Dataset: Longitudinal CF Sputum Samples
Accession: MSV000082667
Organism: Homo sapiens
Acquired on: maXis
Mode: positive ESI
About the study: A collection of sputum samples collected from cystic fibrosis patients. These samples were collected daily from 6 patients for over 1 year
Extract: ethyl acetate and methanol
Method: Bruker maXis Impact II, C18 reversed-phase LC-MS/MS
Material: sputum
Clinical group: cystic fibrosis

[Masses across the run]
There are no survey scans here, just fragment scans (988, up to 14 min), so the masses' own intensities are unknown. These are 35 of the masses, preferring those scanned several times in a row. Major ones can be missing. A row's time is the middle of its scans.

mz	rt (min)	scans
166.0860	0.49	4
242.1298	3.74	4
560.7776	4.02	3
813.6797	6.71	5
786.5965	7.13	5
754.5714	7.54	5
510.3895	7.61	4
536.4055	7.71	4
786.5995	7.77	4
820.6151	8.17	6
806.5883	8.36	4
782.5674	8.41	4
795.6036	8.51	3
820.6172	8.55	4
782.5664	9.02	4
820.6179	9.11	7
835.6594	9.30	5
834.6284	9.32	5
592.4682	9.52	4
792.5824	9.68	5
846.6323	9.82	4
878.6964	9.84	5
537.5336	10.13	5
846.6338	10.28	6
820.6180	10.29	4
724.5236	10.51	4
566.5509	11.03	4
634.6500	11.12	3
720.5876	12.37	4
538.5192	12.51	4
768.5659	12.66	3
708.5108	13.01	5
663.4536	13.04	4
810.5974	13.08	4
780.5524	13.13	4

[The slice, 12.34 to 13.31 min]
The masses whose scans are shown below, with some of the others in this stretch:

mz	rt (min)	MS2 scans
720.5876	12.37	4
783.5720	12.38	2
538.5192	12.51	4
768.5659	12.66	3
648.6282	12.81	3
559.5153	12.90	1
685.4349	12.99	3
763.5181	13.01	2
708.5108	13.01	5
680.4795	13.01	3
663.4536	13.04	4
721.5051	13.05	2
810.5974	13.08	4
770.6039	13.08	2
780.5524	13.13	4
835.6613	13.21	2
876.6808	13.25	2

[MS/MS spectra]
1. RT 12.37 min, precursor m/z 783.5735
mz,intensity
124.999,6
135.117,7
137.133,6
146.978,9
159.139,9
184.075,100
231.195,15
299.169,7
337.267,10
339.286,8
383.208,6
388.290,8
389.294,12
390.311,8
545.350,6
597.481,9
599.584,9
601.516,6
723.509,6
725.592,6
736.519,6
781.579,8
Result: By mass alone: 159.139 C9H19O2+, 137.133 C10H17+, 135.117 C10H15+.

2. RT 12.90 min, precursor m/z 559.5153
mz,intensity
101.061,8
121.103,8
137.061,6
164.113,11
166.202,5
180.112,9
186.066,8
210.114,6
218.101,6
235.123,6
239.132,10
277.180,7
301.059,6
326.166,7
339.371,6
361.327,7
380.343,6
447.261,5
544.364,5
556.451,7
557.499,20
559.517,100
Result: By mass alone: 137.061 C8H9O2+, 101.061 C5H9O2+.

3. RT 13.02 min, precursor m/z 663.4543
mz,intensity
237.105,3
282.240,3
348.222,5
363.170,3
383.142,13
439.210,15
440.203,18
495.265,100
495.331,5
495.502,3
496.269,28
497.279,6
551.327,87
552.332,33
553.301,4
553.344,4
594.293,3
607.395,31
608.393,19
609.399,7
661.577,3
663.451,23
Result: [M+H]+ of Tris(2,4-di-tert-butylphenyl)phosphate (C42H63O4P); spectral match. C(C)(C)(C)c1ccc(OP(=O)(Oc2ccc(C(C)(C)C)cc2C(C)(C)C)Oc2ccc(C(C)(C)C)cc2C(C)(C)C)c(C(C)(C)C)c1. (Organic acids and derivatives > Organic phosphoric acids and derivatives).
Peak formulas, by exact mass: 383.142 = C22H24O4P+; 495.265 = C30H40O4P+; 551.327 = C34H48O4P+; 607.395 = C38H56O4P+; 663.451 = C42H64O4P+ precursor

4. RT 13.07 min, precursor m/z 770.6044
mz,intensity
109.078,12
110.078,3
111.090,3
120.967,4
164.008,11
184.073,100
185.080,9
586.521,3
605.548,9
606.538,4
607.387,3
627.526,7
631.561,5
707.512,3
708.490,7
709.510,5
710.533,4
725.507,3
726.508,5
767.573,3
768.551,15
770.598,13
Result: [M+H]+ of PC O-36:3, C44H84NO7P (rule-based lipid annotation). Sum composition; the individual chains are not resolved.
Peak formulas, by exact mass: 605.548 = C39H73O4+

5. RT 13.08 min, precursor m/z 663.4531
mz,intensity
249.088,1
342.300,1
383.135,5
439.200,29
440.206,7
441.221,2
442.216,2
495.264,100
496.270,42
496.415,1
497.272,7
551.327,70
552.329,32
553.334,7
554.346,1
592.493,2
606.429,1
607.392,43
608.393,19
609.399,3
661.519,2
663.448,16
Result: [M+H]+ of Tris(2,4-di-tert-butylphenyl)phosphate (C42H63O4P); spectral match. CC(C)(C)c1ccc(OP(=O)(Oc2ccc(C(C)(C)C)cc2C(C)(C)C)Oc2ccc(C(C)(C)C)cc2C(C)(C)C)c(C(C)(C)C)c1. Compound class: Organic acids and derivatives > Organic phosphoric acids and derivatives.
Peak formulas, by exact mass: 495.264 = C30H40O4P+; 551.327 = C34H48O4P+; 607.392 = C38H56O4P+; 663.448 = C42H64O4P+ precursor

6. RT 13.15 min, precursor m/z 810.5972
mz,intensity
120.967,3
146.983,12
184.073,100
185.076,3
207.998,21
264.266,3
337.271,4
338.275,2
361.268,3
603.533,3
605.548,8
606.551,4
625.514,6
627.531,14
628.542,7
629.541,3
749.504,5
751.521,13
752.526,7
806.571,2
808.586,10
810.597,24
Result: Ion formula C44H86NNaO8P+; adduct and structure open. (p = 0.95). Likely class: Glycerophospholipids.
Peak formulas, by exact mass: 146.983 = C2H5NaO4P+; 207.998 = C3H8NNaO6P+; 337.271 = C19H38NaO3+; 752.526 = C40H76NNaO8P+; 810.597 = C44H86NNaO8P+ precursor

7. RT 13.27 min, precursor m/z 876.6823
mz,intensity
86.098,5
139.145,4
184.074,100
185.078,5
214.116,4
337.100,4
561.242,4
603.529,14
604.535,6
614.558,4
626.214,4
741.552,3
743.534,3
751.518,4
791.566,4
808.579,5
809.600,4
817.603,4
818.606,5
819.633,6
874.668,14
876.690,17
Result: Lipid: PC O-44:6 (C52H94NO7P, [M+H]+).
Peak formulas, by exact mass: 818.606 = C48H85NO7P+; 819.633 = C49H88O7P+; 876.690 = C52H95NO7P+ precursor

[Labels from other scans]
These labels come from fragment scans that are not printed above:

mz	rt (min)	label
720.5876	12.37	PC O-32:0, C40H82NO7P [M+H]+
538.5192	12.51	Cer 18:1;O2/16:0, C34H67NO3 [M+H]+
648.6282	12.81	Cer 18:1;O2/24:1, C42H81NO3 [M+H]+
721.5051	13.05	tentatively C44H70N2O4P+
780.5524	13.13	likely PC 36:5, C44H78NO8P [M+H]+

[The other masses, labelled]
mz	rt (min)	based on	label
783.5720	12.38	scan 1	unknown
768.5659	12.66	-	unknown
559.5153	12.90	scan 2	unknown
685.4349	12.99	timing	probably [M+Na]+ of the molecule that gives 663.4536 (putatively Tris(2,4-di-tert-butylphenyl)phosphate), usually a lab contaminant
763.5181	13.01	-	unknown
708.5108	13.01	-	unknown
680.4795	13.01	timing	probably [M+NH4]+ of the molecule that gives 663.4536 (putatively Tris(2,4-di-tert-butylphenyl)phosphate), usually a lab contaminant
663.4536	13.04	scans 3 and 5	putatively Tris(2,4-di-tert-butylphenyl)phosphate, C42H63O4P [M+H]+, usually a lab contaminant
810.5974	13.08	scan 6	C44H86NNaO8P+
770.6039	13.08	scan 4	PC O-36:3, C44H84NO7P [M+H]+
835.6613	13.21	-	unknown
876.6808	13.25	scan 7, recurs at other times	PC O-44:6, C52H94NO7P [M+H]+ (perhaps background, or a peak's tail)

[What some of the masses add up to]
- At 13.04 min, 3 masses probably come from one molecule, putatively Tris(2,4-di-tert-butylphenyl)phosphate (C42H63O4P), usually a lab contaminant: 663.4536 [M+H]+, 685.4349 [M+Na]+ and 680.4795 [M+NH4]+.